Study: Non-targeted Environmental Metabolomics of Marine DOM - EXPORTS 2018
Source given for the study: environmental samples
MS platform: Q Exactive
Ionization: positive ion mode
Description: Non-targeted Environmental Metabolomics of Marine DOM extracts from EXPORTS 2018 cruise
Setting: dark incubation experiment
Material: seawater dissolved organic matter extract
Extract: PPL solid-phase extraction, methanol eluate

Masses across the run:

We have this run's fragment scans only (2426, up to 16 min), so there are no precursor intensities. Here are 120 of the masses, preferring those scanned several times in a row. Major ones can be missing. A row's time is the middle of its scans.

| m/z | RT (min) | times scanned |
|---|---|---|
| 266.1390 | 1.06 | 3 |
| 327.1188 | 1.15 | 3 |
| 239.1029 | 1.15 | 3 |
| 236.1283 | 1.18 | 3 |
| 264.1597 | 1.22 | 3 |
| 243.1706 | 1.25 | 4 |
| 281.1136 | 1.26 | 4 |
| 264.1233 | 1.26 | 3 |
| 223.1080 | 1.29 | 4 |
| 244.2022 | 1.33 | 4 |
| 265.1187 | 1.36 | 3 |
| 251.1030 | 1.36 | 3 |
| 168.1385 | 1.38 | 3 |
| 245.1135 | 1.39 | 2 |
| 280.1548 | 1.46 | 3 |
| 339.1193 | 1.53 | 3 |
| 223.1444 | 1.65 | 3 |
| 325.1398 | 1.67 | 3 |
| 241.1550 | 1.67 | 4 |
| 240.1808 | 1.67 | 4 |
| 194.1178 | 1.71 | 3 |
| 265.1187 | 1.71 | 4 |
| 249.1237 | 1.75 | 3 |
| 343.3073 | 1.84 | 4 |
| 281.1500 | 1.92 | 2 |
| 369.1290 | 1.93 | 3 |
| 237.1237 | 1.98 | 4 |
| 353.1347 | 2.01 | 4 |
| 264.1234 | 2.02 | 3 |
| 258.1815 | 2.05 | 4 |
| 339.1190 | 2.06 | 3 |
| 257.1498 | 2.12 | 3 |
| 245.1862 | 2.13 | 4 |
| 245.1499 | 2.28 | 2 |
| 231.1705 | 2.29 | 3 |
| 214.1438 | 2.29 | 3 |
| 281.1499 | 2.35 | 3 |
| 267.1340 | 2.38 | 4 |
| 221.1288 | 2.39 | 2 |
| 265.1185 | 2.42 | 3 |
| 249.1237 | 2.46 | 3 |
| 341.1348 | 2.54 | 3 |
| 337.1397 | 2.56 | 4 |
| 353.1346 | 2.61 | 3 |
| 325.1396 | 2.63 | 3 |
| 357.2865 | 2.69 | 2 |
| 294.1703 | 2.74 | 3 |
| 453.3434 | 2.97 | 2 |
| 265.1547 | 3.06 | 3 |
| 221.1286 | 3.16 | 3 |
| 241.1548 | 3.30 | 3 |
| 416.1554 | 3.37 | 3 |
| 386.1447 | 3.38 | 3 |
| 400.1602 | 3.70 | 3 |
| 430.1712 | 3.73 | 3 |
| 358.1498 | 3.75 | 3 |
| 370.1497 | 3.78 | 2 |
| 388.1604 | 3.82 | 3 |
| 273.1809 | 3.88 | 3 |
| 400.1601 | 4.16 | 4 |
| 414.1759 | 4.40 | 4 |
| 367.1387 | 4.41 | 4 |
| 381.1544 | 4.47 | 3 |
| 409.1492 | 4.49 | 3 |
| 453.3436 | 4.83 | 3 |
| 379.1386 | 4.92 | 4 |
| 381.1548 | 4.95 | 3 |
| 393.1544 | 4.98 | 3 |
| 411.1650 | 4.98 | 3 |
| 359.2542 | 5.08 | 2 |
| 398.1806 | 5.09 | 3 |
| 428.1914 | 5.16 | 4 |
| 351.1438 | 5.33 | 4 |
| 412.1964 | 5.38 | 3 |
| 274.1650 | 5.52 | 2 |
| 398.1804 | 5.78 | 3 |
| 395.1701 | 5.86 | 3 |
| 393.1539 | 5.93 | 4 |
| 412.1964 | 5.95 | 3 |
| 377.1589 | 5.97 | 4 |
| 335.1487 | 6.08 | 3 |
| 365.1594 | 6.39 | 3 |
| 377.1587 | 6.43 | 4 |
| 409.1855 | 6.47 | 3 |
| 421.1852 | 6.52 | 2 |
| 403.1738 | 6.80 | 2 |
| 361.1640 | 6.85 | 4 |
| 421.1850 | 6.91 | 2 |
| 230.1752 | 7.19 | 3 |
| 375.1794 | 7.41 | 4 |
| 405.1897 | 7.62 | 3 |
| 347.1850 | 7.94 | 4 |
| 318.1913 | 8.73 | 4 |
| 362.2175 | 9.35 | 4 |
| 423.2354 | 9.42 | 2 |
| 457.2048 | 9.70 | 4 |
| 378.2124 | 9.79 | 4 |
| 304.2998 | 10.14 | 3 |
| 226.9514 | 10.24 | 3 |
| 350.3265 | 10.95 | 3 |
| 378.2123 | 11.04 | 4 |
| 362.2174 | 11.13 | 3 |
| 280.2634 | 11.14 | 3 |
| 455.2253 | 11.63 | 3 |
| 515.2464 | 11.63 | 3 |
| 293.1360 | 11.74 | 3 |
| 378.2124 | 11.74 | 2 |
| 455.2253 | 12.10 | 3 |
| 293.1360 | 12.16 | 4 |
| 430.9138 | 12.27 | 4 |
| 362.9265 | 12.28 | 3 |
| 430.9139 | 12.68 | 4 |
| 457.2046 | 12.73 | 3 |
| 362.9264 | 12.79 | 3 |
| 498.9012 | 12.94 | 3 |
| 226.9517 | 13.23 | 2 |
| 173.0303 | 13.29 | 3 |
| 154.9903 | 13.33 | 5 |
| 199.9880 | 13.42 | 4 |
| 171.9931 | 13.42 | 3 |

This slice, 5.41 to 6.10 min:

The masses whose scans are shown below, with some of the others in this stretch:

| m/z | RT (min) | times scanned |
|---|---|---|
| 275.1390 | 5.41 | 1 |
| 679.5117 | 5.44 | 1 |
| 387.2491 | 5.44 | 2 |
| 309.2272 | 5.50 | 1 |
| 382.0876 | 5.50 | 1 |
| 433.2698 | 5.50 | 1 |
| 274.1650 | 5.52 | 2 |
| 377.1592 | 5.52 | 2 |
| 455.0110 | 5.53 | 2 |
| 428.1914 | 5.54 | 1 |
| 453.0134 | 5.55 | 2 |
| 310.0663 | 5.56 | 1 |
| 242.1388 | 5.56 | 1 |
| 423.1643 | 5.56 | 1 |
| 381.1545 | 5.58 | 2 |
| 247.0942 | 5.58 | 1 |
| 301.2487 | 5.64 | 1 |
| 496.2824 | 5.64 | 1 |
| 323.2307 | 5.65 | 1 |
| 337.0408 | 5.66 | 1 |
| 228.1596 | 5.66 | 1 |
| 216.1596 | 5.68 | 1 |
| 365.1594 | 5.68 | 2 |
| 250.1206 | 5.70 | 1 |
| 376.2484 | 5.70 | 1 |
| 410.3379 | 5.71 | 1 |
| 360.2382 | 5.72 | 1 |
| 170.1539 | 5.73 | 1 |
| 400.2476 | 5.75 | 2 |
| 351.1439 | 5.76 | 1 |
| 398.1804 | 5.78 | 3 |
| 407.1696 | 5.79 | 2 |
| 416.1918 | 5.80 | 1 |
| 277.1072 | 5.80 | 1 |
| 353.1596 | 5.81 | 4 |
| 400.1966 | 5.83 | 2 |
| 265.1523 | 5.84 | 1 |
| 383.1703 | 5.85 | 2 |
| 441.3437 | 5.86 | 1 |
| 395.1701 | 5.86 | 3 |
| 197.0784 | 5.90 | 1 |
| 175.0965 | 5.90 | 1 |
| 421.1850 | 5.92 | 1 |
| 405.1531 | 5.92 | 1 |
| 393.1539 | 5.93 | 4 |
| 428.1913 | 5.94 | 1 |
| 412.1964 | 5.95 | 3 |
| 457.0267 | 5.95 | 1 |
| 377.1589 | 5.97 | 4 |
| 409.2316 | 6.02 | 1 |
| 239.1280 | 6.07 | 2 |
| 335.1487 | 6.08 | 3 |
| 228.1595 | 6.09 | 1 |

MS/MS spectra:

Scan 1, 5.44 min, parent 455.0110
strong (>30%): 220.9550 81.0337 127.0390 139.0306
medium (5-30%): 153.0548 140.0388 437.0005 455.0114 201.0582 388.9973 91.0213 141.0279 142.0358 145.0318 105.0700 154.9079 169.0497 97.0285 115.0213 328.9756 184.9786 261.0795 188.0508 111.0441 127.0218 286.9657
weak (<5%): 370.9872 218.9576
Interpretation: Neutral losses: H2O to 437.0005. Fragments with one fitting formula: 169.0497 C8H9O4+, 153.0548 C8H9O3+, 127.0390 C6H7O3+, 105.0700 C8H9+, 81.0337 C5H5O+.

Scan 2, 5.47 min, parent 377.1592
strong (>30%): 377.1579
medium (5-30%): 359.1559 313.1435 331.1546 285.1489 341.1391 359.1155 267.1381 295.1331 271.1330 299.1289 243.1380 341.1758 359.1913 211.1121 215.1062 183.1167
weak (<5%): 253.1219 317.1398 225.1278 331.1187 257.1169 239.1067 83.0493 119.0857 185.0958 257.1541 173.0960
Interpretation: Peaks explained: 341.1391 C20H21O5+, 331.1546 C19H23O5+, 313.1435 C19H21O4+, 285.1489 C18H21O3+. Composition C20H25O7+; not identified further.

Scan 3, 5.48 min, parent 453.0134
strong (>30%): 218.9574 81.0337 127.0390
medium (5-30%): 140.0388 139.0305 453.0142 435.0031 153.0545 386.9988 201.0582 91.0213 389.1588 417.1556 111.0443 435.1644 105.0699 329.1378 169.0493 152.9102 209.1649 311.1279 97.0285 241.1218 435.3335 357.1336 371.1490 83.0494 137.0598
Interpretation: Neutral losses: H2O to 435.0031. Fragments with one fitting formula: 153.0545 C8H9O3+, 127.0390 C6H7O3+, 111.0443 C6H7O2+, 105.0699 C8H9+, 81.0337 C5H5O+.

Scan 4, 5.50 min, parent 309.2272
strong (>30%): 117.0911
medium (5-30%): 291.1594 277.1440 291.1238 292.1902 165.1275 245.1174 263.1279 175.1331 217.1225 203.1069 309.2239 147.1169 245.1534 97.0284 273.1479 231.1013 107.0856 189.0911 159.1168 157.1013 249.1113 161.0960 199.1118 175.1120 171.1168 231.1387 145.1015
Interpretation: C15H33O6+; most likely C15H32O6 as [M+H]+. No structure assigned.

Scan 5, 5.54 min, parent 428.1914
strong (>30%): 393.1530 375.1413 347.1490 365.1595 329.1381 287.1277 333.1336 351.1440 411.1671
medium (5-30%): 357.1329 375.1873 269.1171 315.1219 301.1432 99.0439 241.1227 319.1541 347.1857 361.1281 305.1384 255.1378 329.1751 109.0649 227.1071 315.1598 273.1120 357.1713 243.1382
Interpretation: Peaks explained: 365.1595 C19H25O7+, 351.1440 C18H23O7+, 347.1490 C19H23O6+, 333.1336 C18H21O6+, 329.1381 C19H21O5+, 287.1277 C17H19O4+. C20H30NO9+; most likely C20H26O9 as [M+NH4]+. No structure assigned.

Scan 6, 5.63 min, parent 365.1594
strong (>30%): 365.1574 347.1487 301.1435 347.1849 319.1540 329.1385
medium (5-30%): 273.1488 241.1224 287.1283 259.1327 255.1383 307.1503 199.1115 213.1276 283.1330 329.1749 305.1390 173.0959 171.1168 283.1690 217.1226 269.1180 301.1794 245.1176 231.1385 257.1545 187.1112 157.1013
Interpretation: C19H25O7+; most likely C19H24O7 as [M+H]+. No structure assigned.

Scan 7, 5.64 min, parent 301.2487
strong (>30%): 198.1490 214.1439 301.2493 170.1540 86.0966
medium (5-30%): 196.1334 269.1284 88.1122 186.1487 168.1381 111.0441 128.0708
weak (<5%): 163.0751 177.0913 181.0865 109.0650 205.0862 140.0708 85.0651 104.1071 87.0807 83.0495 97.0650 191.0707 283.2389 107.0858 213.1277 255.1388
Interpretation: Assigned ions: 214.1439 C11H20NO3+, 198.1490 C11H20NO2+, 170.1540 C10H20NO+. C16H33N2O3+; most likely C16H32N2O3 as [M+H]+. No structure assigned.
Chance of each structure for C16H32N2O3 [M+H]+:
CCCCCNC(=O)CCCCC(=O)NCCCCCO (in silico), p=18%
something else, p=82%

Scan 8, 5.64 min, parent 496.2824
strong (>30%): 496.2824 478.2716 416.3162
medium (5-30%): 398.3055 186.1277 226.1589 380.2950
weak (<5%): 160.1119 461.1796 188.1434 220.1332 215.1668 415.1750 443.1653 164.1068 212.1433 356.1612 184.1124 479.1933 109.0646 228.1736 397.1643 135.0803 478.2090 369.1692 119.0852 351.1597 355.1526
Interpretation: Level 4: C26H43NO6P+.

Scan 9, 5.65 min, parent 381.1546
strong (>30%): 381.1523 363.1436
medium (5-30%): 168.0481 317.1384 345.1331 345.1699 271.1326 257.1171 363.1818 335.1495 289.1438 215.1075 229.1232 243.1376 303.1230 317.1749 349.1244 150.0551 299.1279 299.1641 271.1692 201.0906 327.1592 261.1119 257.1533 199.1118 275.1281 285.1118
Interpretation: C19H25O8+; most likely C19H24O8 as [M+H]+. No structure assigned.

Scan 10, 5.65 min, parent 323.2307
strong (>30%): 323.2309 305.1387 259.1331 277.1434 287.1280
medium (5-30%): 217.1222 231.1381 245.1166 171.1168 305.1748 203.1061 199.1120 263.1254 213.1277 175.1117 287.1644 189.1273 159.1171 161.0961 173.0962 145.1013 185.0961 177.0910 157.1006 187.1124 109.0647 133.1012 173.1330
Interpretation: Elutes with scan 7, and together they fit one molecule, C16H32N2O3, as [M+H]+ there and [M+Na]+ here. So this ion is probably C16H32N2NaO3+.

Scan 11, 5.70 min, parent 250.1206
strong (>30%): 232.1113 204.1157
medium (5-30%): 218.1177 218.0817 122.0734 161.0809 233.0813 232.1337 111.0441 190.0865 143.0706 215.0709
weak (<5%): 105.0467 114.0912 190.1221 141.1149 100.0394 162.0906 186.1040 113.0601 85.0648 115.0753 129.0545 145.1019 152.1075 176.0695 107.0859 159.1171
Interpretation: C11H21ClNO3+; most likely C11H20ClNO3 as [M+H]+. No structure assigned.

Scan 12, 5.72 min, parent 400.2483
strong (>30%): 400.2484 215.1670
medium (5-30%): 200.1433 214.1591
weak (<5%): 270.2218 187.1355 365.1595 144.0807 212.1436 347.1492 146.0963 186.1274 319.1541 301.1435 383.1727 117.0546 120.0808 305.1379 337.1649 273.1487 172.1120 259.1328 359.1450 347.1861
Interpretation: Peaks explained: 270.2218 C19H28N+, 214.1591 C15H20N+, 200.1433 C14H18N+. Tentative composition C24H34NO4+.

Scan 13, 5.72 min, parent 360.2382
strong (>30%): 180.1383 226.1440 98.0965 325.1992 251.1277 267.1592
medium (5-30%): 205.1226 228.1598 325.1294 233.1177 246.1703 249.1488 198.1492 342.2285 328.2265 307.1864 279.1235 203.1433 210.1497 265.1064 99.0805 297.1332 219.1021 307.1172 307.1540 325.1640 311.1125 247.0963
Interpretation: Tentative composition C18H34NO6+.

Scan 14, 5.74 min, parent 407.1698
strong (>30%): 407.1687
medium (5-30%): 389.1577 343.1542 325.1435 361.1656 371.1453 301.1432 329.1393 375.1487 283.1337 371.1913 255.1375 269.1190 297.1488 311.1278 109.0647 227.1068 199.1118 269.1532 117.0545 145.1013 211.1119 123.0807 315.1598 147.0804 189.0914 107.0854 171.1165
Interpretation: C21H27O8+; most likely C21H26O8 as [M+H]+. No structure assigned.

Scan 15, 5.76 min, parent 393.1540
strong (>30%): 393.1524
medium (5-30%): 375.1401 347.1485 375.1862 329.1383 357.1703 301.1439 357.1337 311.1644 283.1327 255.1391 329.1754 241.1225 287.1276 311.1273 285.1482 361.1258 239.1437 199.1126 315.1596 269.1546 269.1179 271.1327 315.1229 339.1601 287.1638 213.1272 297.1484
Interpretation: Fragments: 347.1485 C19H23O6+, 329.1383 C19H21O5+. C20H25O8+; most likely C20H24O8 as [M+H]+. No structure assigned.

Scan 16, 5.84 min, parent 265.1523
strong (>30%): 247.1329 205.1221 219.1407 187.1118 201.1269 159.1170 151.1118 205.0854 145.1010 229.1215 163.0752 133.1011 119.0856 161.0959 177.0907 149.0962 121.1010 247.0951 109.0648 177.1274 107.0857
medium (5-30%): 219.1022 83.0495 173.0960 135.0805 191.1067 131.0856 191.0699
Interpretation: Fragments with one fitting formula: 151.1118 C10H15O+, 121.1010 C9H13+, 109.0648 C7H9O+, 107.0857 C8H11+, 83.0495 C5H7O+.

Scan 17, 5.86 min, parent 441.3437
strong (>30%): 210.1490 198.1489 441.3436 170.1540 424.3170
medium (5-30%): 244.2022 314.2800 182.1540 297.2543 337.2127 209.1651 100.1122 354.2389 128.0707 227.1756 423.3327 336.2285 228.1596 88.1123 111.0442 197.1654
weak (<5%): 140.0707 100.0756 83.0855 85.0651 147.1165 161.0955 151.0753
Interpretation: C23H45N4O4+; most likely C23H44N4O4 as [M+H]+. No structure assigned.

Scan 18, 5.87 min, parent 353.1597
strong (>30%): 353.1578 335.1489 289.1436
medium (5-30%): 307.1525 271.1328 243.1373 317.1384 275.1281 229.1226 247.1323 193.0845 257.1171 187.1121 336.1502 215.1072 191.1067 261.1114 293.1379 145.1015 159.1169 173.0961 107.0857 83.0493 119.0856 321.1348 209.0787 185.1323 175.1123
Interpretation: C18H25O7+; most likely C18H24O7 as [M+H]+. No structure assigned.

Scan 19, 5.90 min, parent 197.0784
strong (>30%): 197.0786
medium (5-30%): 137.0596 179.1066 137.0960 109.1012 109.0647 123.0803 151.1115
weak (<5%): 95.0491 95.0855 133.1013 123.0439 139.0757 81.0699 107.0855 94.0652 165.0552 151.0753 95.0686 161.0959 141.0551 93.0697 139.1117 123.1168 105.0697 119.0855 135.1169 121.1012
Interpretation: Tentative composition C8H14NaO4+. Possibly formed in the source.

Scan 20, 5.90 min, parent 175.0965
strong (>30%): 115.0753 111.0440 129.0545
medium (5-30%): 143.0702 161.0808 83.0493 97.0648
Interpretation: Likely Dimethyl adipate, COC(=O)CCCCC(=O)OC (C8H14O4, [M+H]+).
Chance of each structure for C8H14O4 [M+H]+:
Dimethyl adipate, COC(=O)CCCCC(=O)OC, p=75%
something else, p=25%

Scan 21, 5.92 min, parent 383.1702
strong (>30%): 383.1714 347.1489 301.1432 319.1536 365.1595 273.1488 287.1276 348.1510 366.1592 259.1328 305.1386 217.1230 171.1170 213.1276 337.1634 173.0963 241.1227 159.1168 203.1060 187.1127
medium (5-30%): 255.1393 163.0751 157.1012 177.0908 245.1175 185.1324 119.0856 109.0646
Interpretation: Peaks explained: 365.1595 C19H25O7+, 347.1489 C19H23O6+, 319.1536 C18H23O5+, 301.1432 C18H21O4+, 287.1276 C17H19O4+, 273.1488 C17H21O3+. Composition C19H27O8+; not identified further.

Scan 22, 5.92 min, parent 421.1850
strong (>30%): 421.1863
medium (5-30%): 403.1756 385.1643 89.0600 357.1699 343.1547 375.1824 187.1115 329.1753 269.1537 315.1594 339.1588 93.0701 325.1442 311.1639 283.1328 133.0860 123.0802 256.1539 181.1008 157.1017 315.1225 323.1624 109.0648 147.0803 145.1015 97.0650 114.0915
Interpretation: Tentative composition C22H29O8+.

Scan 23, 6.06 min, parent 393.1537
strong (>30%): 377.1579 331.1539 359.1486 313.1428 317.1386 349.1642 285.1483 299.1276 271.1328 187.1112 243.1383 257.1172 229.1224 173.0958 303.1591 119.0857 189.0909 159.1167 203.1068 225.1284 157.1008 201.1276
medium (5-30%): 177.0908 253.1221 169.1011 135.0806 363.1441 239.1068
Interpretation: C20H25O8+; most likely C20H24O8 as [M+H]+. No structure assigned.

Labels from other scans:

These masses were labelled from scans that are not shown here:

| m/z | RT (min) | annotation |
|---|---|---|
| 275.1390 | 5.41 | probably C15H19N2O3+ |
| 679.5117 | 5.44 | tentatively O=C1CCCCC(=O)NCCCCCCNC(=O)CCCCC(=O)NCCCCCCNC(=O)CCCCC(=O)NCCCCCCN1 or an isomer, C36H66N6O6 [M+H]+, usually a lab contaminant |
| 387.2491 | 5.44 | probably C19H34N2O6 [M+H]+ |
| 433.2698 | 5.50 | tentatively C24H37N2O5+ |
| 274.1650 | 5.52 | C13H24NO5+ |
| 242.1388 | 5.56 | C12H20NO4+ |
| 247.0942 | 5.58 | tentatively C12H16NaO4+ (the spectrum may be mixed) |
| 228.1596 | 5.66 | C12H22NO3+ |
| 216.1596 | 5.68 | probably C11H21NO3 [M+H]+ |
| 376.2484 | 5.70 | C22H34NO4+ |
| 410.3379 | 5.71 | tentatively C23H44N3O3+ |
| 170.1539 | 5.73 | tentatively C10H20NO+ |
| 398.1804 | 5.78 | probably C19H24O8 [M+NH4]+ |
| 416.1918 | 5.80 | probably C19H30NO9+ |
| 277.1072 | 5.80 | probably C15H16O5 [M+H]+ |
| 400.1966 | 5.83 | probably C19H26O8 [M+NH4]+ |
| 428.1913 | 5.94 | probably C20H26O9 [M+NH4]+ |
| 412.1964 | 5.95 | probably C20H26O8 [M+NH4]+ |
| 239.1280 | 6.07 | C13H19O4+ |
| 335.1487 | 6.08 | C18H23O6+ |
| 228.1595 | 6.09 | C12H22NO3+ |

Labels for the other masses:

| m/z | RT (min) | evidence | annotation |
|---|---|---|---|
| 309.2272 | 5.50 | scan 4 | probably C15H32O6 [M+H]+ |
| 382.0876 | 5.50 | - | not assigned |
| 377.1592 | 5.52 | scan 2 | C20H25O7+ |
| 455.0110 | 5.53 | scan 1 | not assigned |
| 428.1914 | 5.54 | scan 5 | probably C20H26O9 [M+NH4]+ |
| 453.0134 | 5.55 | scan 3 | not assigned |
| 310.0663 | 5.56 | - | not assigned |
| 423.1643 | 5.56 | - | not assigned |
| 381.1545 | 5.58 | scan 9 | probably C19H24O8 [M+H]+ |
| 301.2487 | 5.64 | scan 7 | probably C16H32N2O3 [M+H]+ |
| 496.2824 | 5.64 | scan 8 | C26H43NO6P+ |
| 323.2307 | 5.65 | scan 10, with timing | probably [M+Na]+ of the molecule that gives 301.2487 (C16H32N2O3) |
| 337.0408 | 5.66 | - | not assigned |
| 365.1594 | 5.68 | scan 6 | probably C19H24O7 [M+H]+ |
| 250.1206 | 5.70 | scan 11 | probably C11H20ClNO3 [M+H]+ |
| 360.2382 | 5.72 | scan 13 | tentatively C18H34NO6+ |
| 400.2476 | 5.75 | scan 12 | tentatively C24H34NO4+ |
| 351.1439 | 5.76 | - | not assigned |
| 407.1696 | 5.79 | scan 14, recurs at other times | probably C21H26O8 [M+H]+ (perhaps background, or a peak's tail) |
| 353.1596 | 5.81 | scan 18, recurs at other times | probably C18H24O7 [M+H]+ (perhaps background, or a peak's tail) |
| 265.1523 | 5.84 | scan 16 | not assigned |
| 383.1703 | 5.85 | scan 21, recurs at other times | C19H27O8+ (perhaps background, or a peak's tail) |
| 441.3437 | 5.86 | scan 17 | probably C23H44N4O4 [M+H]+ |
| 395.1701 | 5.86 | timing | probably [M+H]+ of the molecule that gives 412.1964 (C20H26O8) |
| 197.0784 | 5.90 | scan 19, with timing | probably [M+Na]+ of the molecule that gives 175.0965 (likely Dimethyl adipate), usually a lab contaminant |
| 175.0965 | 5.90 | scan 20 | likely Dimethyl adipate, C8H14O4 [M+H]+, usually a lab contaminant |
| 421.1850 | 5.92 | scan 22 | tentatively C22H29O8+ |
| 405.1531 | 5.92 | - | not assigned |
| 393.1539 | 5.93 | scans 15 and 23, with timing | probably [M+H-H2O]+ of the molecule that gives 428.1913 (C20H26O9) |
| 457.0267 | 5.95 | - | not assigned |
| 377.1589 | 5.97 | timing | probably [M+H-H2O]+ of the molecule that gives 412.1964 (C20H26O8) |
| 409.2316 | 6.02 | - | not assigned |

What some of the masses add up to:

- At 5.64 min, 2 masses probably come from one molecule, C16H32N2O3: 301.2487 [M+H]+ and 323.2307 [M+Na]+.
- At 5.90 min, 2 masses probably come from one molecule, likely Dimethyl adipate (C8H14O4), usually a lab contaminant: 175.0965 [M+H]+ and 197.0784 [M+Na]+.
- At 5.94 min, 2 masses probably come from one molecule, C20H26O9: 428.1913 [M+NH4]+ and 393.1539 [M+H-H2O]+.
- At 5.95 min, 3 masses probably come from one molecule, C20H26O8: 412.1964 [M+NH4]+, 395.1701 [M+H]+ and 377.1589 [M+H-H2O]+.